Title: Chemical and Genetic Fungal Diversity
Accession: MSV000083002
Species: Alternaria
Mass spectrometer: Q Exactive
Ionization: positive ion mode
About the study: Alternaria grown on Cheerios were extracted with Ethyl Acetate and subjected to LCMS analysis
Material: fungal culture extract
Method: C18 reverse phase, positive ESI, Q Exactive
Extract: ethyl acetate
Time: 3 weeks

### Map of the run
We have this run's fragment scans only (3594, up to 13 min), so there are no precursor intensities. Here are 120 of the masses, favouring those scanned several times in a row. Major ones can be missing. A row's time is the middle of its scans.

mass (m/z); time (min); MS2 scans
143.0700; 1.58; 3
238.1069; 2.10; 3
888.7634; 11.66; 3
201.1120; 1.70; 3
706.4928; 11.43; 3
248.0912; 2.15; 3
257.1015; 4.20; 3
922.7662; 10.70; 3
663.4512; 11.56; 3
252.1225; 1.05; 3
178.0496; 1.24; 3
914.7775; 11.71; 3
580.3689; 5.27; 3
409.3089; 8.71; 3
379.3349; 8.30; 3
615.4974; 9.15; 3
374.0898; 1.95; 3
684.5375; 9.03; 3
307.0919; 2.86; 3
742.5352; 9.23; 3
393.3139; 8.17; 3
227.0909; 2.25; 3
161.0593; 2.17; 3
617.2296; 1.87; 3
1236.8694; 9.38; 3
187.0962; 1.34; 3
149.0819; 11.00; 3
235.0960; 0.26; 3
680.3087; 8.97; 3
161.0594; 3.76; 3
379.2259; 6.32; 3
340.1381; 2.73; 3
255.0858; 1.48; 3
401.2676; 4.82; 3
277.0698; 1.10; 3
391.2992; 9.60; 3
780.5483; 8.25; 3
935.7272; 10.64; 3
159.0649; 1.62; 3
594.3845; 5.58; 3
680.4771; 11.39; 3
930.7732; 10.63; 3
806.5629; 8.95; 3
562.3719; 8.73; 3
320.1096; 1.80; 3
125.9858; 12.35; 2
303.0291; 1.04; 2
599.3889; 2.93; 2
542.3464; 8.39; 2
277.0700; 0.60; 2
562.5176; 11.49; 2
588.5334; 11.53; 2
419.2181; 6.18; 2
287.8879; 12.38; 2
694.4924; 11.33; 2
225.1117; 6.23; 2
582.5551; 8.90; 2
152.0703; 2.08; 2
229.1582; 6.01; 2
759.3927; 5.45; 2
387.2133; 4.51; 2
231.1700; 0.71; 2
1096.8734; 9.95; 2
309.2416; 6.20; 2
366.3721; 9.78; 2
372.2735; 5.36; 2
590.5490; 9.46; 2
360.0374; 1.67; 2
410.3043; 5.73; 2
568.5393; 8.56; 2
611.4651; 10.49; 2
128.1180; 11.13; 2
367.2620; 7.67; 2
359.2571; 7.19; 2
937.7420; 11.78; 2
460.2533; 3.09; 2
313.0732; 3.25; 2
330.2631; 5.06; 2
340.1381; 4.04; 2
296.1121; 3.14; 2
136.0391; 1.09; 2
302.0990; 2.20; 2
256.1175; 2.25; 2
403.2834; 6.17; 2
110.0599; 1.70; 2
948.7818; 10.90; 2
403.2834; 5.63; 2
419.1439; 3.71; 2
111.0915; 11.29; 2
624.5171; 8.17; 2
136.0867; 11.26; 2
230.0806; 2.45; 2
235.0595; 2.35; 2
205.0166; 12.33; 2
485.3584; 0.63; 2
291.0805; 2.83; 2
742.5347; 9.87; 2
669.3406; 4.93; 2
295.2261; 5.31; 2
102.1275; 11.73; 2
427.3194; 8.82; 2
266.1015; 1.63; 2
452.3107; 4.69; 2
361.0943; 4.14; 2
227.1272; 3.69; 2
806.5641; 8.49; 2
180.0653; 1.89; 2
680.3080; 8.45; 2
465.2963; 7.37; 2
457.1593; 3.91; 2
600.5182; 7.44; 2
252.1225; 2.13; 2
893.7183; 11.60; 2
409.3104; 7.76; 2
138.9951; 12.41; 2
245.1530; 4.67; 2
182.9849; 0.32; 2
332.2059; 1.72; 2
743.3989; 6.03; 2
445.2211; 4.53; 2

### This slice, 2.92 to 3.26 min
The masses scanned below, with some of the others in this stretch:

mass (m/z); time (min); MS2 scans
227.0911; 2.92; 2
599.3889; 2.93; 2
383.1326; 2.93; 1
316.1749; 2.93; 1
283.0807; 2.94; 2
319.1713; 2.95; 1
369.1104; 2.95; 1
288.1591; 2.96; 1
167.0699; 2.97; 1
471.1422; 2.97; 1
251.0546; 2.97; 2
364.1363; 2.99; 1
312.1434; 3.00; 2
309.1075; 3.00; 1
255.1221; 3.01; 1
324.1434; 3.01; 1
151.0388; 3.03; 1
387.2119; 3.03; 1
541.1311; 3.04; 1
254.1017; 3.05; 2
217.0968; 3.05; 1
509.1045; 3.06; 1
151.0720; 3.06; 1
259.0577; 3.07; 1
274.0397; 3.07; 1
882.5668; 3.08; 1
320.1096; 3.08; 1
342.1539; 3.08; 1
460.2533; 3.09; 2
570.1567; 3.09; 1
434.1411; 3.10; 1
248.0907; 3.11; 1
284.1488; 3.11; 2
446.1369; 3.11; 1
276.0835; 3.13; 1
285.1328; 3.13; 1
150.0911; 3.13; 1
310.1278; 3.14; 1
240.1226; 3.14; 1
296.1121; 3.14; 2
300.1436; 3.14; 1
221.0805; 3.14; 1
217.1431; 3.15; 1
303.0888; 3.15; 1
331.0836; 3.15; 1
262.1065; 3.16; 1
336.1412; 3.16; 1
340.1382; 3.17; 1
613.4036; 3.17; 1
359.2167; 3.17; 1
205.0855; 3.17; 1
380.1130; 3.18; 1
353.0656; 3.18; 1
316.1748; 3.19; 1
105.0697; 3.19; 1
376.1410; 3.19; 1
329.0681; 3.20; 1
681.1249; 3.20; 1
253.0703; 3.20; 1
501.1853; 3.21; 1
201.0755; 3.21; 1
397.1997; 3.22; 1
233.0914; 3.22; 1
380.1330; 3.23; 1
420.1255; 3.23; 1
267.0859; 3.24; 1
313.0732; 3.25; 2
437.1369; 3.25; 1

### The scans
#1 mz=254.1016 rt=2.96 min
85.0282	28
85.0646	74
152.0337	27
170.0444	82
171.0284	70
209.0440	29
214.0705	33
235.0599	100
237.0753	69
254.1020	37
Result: Ion C12H16NO5+, likely [M+H]+ of C12H15NO5; structure open.
Assigned peaks: m/z 85.0282 C4H5O2+; m/z 85.0646 C5H9O+; m/z 152.0337 C7H6NO3+; m/z 170.0444 C7H8NO4+; m/z 171.0284 C7H7O5+; m/z 209.0440 C10H9O5+; m/z 214.0705 C9H12NO5+; m/z 237.0753 C12H13O5+; m/z 254.1020 C12H16NO5+ precursor

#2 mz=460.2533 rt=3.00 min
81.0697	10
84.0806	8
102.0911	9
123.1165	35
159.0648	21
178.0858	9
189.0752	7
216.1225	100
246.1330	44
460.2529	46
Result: Tentative composition C22H38NO9+.
Assigned peaks: m/z 81.0697 C6H9+; m/z 84.0806 C5H10N+; m/z 102.0911 C5H12NO+; m/z 123.1165 C9H15+; m/z 159.0648 C7H11O4+; m/z 178.0858 C10H12NO2+; m/z 189.0752 C8H13O5+; m/z 216.1225 C10H18NO4+; m/z 246.1330 C11H20NO5+; m/z 460.2529 C22H38NO9+ precursor

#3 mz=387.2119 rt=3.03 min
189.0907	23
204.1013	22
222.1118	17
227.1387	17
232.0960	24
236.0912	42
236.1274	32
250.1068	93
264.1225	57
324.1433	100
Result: Formula candidates: C18H31N2O7+ 0.08.

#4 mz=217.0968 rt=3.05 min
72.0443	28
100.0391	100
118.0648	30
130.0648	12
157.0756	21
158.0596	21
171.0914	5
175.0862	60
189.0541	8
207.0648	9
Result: Composition C12H13N2O2+; not identified further. Likely class: Indoles and derivatives.
Assigned peaks: m/z 72.0443 C3H6NO+; m/z 100.0391 C4H6NO2+; m/z 118.0648 C8H8N+; m/z 130.0648 C9H8N+; m/z 157.0756 C10H9N2+; m/z 158.0596 C10H8NO+; m/z 171.0914 C11H11N2+; m/z 175.0862 C10H11N2O+

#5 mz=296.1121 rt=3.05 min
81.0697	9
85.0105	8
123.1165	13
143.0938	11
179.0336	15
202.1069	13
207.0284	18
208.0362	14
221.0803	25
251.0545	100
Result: Composition C14H18NO6+; not identified further.
Assigned peaks: m/z 81.0697 C6H9+; m/z 123.1165 C9H15+; m/z 179.0336 C9H7O4+; m/z 207.0284 C10H7O5+; m/z 208.0362 C10H8O5+•; m/z 221.0803 C12H13O4+; m/z 251.0545 C12H11O6+

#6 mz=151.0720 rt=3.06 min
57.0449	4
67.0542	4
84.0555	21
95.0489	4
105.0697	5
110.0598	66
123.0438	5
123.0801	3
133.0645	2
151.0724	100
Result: Low-mass fragments fit 110.0598 C6H8NO+, 95.0489 C6H7O+, 84.0555 C3H6N3+, 67.0542 C5H7+, 57.0449 C2H5N2+.

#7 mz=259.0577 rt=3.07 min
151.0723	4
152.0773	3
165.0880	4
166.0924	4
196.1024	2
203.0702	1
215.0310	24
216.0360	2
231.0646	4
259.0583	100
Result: Ion C12H12NaO5+, likely [M+Na]+ of C12H12O5; structure open. This ion alone may not settle the call.
Assigned peaks: m/z 215.0310 C10H8NaO4+; m/z 259.0583 C12H12NaO5+ precursor

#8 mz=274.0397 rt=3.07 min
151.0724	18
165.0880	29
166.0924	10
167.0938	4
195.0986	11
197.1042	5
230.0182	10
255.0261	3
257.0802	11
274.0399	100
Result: No annotation.

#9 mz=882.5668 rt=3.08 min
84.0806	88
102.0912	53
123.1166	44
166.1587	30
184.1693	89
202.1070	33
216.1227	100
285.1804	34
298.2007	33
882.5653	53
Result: Low-mass fragments fit 166.1587 C11H20N+, 123.1166 C9H15+, 102.0912 C5H12NO+, 84.0806 C5H10N+.

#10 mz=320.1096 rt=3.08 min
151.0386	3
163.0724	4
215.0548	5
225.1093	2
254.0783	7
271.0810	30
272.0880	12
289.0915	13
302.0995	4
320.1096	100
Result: Ion C14H19NNaO6+, likely [M+Na]+ of C14H19NO6; structure open.
Chance of each structure for C14H19NO6 [M+Na]+: 18% Triticone E, CCC=C1C=CC(=O)C(O)C12C(=O)N(OC)C(C)(O)C2O; 82% not listed
Assigned peaks: m/z 151.0386 C8H7O3+; m/z 163.0724 C8H12NaO2+; m/z 215.0548 C9H11O6+; m/z 272.0880 C13H15NNaO4+; m/z 289.0915 C13H16NNaO5+•; m/z 302.0995 C14H17NNaO5+; m/z 320.1096 C14H19NNaO6+ precursor

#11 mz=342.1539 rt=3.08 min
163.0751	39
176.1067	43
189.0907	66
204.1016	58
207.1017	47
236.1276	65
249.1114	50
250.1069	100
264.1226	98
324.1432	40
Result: Composition C16H24NO7+; not identified further.
Assigned peaks: m/z 163.0751 C10H11O2+; m/z 176.1067 C11H14NO+; m/z 189.0907 C12H13O2+; m/z 204.1016 C12H14NO2+; m/z 207.1017 C12H15O3+; m/z 236.1276 C13H18NO3+; m/z 249.1114 C14H17O4+; m/z 250.1069 C13H16NO4+; m/z 264.1226 C14H18NO4+; m/z 324.1432 C16H22NO6+

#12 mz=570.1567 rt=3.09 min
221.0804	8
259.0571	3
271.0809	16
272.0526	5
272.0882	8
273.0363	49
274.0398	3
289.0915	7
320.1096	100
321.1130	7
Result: Formula candidates: C26H29NNaO12+ 0.75; C32H28NO7S+ 0.12. The first would be C26H29NO12 as [M+Na]+. Assuming C26H29NNaO12+: fragments: 320.1096 C14H19NNaO6+, 289.0915 C12H17O8+, 273.0363 C12H10NaO6+, 272.0882 C13H15NNaO4+, 272.0526 C12H11NNaO5+, 271.0809 C12H15O7+, 221.0804 C12H13O4+.

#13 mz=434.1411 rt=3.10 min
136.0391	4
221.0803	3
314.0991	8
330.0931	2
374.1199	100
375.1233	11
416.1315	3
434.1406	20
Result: Tentative composition C19H25NNaO9+. This ion alone may not settle the call.
Assigned peaks: m/z 136.0391 C7H6NO2+; m/z 314.0991 C15H17NNaO5+; m/z 374.1199 C17H21NNaO7+; m/z 434.1406 C19H25NNaO9+ precursor

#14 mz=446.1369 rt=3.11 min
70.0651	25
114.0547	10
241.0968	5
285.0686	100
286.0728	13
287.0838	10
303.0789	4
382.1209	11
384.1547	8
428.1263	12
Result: C21H24N3O6S+ fits the precursor's mass; [M+H]+ of C21H23N3O6S. Structure not assigned.
Assigned peaks: m/z 70.0651 C4H8N+; m/z 114.0547 C5H8NO2+; m/z 241.0968 C14H13N2O2+; m/z 285.0686 C15H13N2O2S+; m/z 287.0838 C15H15N2O2S+; m/z 303.0789 C15H15N2O3S+; m/z 382.1209 C20H20N3O3S+; m/z 384.1547 C20H22N3O5+; m/z 428.1263 C21H22N3O5S+

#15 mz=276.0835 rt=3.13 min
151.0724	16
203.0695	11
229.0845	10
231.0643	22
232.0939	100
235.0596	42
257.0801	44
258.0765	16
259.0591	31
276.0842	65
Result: Elutes with scan 1, and together they fit one molecule, C12H15NO5, as [M+H]+ there and [M+Na]+ here. That would make the ion C12H15NNaO5+.
Assigned peaks: m/z 151.0724 C7H12NaO2+; m/z 203.0695 C12H11O3+; m/z 232.0939 C11H15NNaO3+; m/z 235.0596 C12H11O5+; m/z 276.0842 C12H15NNaO5+ precursor

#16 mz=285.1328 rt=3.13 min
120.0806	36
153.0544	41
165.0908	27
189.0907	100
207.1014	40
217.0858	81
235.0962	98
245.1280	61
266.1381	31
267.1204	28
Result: Low-mass fragments fit 165.0908 C10H13O2+, 153.0544 C8H9O3+, 120.0806 C8H10N+.

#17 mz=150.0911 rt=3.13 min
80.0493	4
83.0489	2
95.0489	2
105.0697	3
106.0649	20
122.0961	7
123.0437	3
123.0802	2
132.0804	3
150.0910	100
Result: Composition C9H12NO+; not identified further.
Assigned peaks: m/z 80.0493 C5H6N+; m/z 83.0489 C5H7O+; m/z 95.0489 C6H7O+; m/z 105.0697 C8H9+; m/z 106.0649 C7H8N+; m/z 122.0961 C8H12N+; m/z 123.0802 C8H11O+; m/z 132.0804 C9H10N+; m/z 150.0910 C9H12NO+ precursor

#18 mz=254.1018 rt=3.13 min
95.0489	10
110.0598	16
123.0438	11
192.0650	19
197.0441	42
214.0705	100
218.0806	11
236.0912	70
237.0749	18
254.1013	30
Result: Appears at about the same time as scan 7, and together they fit one molecule, C12H12O5, as [M+Na]+ there and [M+NH4]+ here. That would make the ion C12H16NO5+.
Assigned peaks: m/z 95.0489 C6H7O+; m/z 110.0598 C6H8NO+; m/z 123.0438 C7H7O2+; m/z 192.0650 C10H10NO3+; m/z 197.0441 C9H9O5+; m/z 214.0705 C9H12NO5+; m/z 218.0806 C12H12NO3+; m/z 236.0912 C12H14NO4+; m/z 237.0749 C12H13O5+; m/z 254.1013 C12H16NO5+ precursor

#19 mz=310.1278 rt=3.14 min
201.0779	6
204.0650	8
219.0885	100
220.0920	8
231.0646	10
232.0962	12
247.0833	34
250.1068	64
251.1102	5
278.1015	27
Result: Ion C15H20NO6+, likely [M+H]+ of C15H19NO6; structure open.
Assigned peaks: m/z 204.0650 C11H10NO3+; m/z 219.0885 C12H13NO3+•; m/z 231.0646 C13H11O4+; m/z 232.0962 C13H14NO3+; m/z 247.0833 C13H13NO4+•; m/z 250.1068 C13H16NO4+; m/z 278.1015 C14H16NO5+

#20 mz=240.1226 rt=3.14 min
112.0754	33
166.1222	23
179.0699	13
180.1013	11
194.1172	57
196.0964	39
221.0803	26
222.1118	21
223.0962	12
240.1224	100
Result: Ion C12H18NO4+, likely [M+H]+ of C12H17NO4; structure open.
Assigned peaks: m/z 112.0754 C6H10NO+; m/z 166.1222 C10H16NO+; m/z 179.0699 C10H11O3+; m/z 180.1013 C10H14NO2+; m/z 194.1172 C11H16NO2+; m/z 196.0964 C10H14NO3+; m/z 222.1118 C12H16NO3+; m/z 223.0962 C12H15O4+; m/z 240.1224 C12H18NO4+ precursor

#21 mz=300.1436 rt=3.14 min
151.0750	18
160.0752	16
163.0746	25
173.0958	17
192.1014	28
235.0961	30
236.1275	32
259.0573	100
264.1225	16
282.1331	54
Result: Tentative composition C14H22NO6+.
Assigned peaks: m/z 151.0750 C9H11O2+; m/z 160.0752 C10H10NO+; m/z 163.0746 C10H11O2+; m/z 173.0958 C12H13O+; m/z 192.1014 C11H14NO2+; m/z 235.0961 C13H15O4+; m/z 236.1275 C13H18NO3+; m/z 264.1225 C14H18NO4+; m/z 282.1331 C14H20NO5+

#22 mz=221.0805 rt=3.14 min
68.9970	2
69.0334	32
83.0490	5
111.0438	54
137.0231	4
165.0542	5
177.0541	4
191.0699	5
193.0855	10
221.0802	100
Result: Composition C12H13O4+; not identified further.
Assigned peaks: m/z 69.0334 C4H5O+; m/z 83.0490 C5H7O+; m/z 111.0438 C6H7O2+; m/z 137.0231 C7H5O3+; m/z 165.0542 C9H9O3+; m/z 177.0541 C10H9O3+; m/z 191.0699 C11H11O3+; m/z 193.0855 C11H13O3+; m/z 221.0802 C12H13O4+ precursor

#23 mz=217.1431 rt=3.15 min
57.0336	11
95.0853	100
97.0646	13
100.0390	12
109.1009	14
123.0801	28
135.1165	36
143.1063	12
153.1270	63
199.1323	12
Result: Ion C11H21O4+, likely [M+H]+ of C11H20O4; structure open.
Assigned peaks: m/z 57.0336 C3H5O+; m/z 95.0853 C7H11+; m/z 97.0646 C6H9O+; m/z 109.1009 C8H13+; m/z 123.0801 C8H11O+; m/z 135.1165 C10H15+; m/z 143.1063 C8H15O2+; m/z 153.1270 C10H17O+; m/z 199.1323 C11H19O3+

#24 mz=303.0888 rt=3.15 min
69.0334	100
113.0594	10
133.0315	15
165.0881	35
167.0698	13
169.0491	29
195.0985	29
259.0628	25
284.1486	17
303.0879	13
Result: Tentative composition C13H19O6S+. This ion alone may not settle the call.
Assigned peaks: m/z 69.0334 C4H5O+; m/z 113.0594 C6H9O2+; m/z 133.0315 C5H9O2S+; m/z 167.0698 C9H11O3+; m/z 169.0491 C8H9O4+; m/z 259.0628 C11H15O5S+; m/z 303.0879 C13H19O6S+ precursor

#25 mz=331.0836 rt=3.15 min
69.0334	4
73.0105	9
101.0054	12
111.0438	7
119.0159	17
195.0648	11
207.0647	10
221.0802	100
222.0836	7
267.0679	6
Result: Tentative composition C14H19O7S+.
Assigned peaks: m/z 69.0334 C4H5O+; m/z 73.0105 C3H5S+; m/z 101.0054 C4H5OS+; m/z 111.0438 C6H7O2+; m/z 119.0159 C4H7O2S+; m/z 195.0648 C10H11O4+; m/z 207.0647 C11H11O4+; m/z 221.0802 C12H13O4+; m/z 267.0679 C13H15O4S+

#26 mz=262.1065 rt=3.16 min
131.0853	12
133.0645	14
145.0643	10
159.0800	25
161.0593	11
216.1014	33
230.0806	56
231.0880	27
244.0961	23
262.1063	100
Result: Composition C14H16NO4+; not identified further.
Assigned peaks: m/z 131.0853 C10H11+; m/z 133.0645 C9H9O+; m/z 145.0643 C10H9O+; m/z 159.0800 C11H11O+; m/z 161.0593 C10H9O2+; m/z 216.1014 C13H14NO2+; m/z 230.0806 C13H12NO3+; m/z 231.0880 C13H13NO3+•; m/z 244.0961 C14H14NO3+; m/z 262.1063 C14H16NO4+ precursor

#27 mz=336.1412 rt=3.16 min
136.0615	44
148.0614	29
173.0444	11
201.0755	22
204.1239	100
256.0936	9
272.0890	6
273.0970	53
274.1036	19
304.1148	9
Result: Tentative composition C15H23NNaO6+. This ion alone may not settle the call.

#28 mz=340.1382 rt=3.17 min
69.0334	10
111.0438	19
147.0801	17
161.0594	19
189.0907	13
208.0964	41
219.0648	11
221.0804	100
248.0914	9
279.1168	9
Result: Ion C16H22NO7+, likely [M+H]+ of C16H21NO7; structure open.
Assigned peaks: m/z 69.0334 C4H5O+; m/z 111.0438 C6H7O2+; m/z 147.0801 C10H11O+; m/z 161.0594 C10H9O2+; m/z 189.0907 C12H13O2+; m/z 208.0964 C11H14NO3+; m/z 219.0648 C12H11O4+; m/z 221.0804 C12H13O4+; m/z 248.0914 C13H14NO4+

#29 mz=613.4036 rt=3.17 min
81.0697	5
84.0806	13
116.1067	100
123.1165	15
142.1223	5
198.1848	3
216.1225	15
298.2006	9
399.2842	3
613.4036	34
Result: Ion C32H57N2O9+, likely [M+H]+ of C32H56N2O9; structure open.
Assigned peaks: m/z 81.0697 C6H9+; m/z 84.0806 C5H10N+; m/z 116.1067 C6H14NO+; m/z 123.1165 C9H15+; m/z 142.1223 C8H16NO+; m/z 216.1225 C10H18NO4+; m/z 298.2006 C16H28NO4+; m/z 613.4036 C32H57N2O9+ precursor

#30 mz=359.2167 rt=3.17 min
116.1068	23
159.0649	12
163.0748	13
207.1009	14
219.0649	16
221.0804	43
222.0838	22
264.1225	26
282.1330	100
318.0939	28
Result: Tentative composition C17H31N2O6+.
Assigned peaks: m/z 116.1068 C6H14NO+; m/z 159.0649 C7H11O4+; m/z 163.0748 C10H11O2+; m/z 264.1225 C14H18NO4+; m/z 282.1330 C14H20NO5+

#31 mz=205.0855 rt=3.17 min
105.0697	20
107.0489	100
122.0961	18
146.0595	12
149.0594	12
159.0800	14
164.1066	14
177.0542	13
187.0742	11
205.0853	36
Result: Composition C12H13O3+; not identified further.
Assigned peaks: m/z 105.0697 C8H9+; m/z 107.0489 C7H7O+; m/z 149.0594 C9H9O2+; m/z 159.0800 C11H11O+; m/z 177.0542 C10H9O3+; m/z 187.0742 C12H11O2+; m/z 205.0853 C12H13O3+ precursor

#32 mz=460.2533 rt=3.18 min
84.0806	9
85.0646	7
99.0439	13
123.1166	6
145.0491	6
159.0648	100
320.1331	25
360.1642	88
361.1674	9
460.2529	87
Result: Ion C22H38NO9+, likely [M+H]+ of C22H37NO9; structure open.
Chance of each structure for C22H37NO9 [M+H]+: 18% COC(=O)CCC(=O)OCCOC(=O)CCC(=O)OCCN1C(C)(C)CC(O)CC1(C)C (in silico); 82% not listed
Assigned peaks: m/z 84.0806 C5H10N+; m/z 85.0646 C5H9O+; m/z 99.0439 C5H7O2+; m/z 123.1166 C9H15+; m/z 145.0491 C6H9O4+; m/z 159.0648 C7H11O4+; m/z 320.1331 C13H22NO8+; m/z 360.1642 C16H26NO8+; m/z 460.2529 C22H38NO9+ precursor

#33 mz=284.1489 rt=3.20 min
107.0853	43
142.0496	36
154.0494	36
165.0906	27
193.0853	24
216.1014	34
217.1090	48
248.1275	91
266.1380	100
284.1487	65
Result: Composition C14H22NO5+; not identified further.
Assigned peaks: m/z 107.0853 C8H11+; m/z 142.0496 C6H8NO3+; m/z 154.0494 C7H8NO3+; m/z 165.0906 C10H13O2+; m/z 193.0853 C11H13O3+; m/z 216.1014 C13H14NO2+; m/z 217.1090 C13H15NO2+•; m/z 248.1275 C14H18NO3+; m/z 266.1380 C14H20NO4+; m/z 284.1487 C14H22NO5+ precursor

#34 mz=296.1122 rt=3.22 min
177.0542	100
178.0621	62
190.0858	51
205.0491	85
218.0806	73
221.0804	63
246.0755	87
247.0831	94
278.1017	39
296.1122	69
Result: Ion C14H18NO6+, likely [M+H]+ of C14H17NO6; structure open.
Assigned peaks: m/z 177.0542 C10H9O3+; m/z 178.0621 C10H10O3+•; m/z 190.0858 C11H12NO2+; m/z 205.0491 C11H9O4+; m/z 218.0806 C12H12NO3+; m/z 221.0804 C12H13O4+; m/z 246.0755 C13H12NO4+; m/z 247.0831 C13H13NO4+•; m/z 278.1017 C14H16NO5+; m/z 296.1122 C14H18NO6+ precursor

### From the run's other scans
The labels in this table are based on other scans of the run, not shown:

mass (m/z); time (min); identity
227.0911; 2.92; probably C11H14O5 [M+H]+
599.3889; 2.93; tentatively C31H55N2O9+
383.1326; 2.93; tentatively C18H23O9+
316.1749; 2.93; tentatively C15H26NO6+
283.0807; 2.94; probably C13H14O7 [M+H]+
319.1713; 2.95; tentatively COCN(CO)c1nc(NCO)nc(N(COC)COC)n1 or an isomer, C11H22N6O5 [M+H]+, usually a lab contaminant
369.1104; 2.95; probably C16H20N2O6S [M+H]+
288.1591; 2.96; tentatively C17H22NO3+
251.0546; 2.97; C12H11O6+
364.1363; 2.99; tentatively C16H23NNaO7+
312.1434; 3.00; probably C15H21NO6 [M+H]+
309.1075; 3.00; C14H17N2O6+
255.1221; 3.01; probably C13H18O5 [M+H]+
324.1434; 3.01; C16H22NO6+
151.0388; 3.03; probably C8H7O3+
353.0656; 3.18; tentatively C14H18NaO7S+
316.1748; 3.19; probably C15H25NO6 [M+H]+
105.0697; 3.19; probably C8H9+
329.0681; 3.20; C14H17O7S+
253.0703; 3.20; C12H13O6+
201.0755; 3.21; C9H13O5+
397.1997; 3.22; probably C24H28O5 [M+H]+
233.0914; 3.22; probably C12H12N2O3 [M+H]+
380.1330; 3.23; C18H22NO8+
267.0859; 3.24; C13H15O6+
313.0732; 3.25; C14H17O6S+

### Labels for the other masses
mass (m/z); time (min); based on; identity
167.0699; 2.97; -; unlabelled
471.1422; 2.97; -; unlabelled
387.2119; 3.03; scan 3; unlabelled
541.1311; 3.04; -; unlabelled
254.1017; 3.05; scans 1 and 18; probably C12H15NO5 [M+H]+
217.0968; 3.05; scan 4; C12H13N2O2+
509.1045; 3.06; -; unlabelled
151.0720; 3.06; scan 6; unlabelled
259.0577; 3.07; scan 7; probably C12H12O5 [M+Na]+
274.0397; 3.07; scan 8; unlabelled
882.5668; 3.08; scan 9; unlabelled
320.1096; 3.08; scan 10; probably C14H19NO6 [M+Na]+
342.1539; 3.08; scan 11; C16H24NO7+
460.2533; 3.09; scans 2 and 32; probably C22H37NO9 [M+H]+
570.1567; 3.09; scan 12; unlabelled
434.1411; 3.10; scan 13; tentatively C19H25NNaO9+
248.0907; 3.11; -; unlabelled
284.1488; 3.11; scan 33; C14H22NO5+
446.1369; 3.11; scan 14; probably C21H23N3O6S [M+H]+
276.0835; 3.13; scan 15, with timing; probably [M+Na]+ of the molecule that gives 254.1017 (C12H15NO5)
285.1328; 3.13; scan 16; unlabelled
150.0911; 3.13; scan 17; C9H12NO+
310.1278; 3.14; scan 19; probably C15H19NO6 [M+H]+
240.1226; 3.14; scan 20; probably C12H17NO4 [M+H]+
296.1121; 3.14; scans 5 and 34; probably C14H17NO6 [M+H]+
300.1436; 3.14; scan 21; tentatively C14H22NO6+
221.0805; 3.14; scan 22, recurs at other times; C12H13O4+ (perhaps background, or a peak's tail)
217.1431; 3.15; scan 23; probably C11H20O4 [M+H]+
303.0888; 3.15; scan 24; tentatively C13H19O6S+
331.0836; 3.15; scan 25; tentatively C14H19O7S+
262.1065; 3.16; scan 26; C14H16NO4+
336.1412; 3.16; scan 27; tentatively C15H23NNaO6+
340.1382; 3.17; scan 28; probably C16H21NO7 [M+H]+
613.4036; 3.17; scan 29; probably C32H56N2O9 [M+H]+
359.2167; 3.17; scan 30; tentatively C17H31N2O6+
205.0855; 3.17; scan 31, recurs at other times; C12H13O3+ (perhaps background, or a peak's tail)
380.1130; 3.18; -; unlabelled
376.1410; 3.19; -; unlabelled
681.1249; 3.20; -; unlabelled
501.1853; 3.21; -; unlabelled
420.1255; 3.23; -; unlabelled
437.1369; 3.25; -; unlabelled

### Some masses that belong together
- At 3.05 min, 2 masses probably come from one molecule, C12H15NO5: 254.1017 [M+H]+ and 276.0835 [M+Na]+.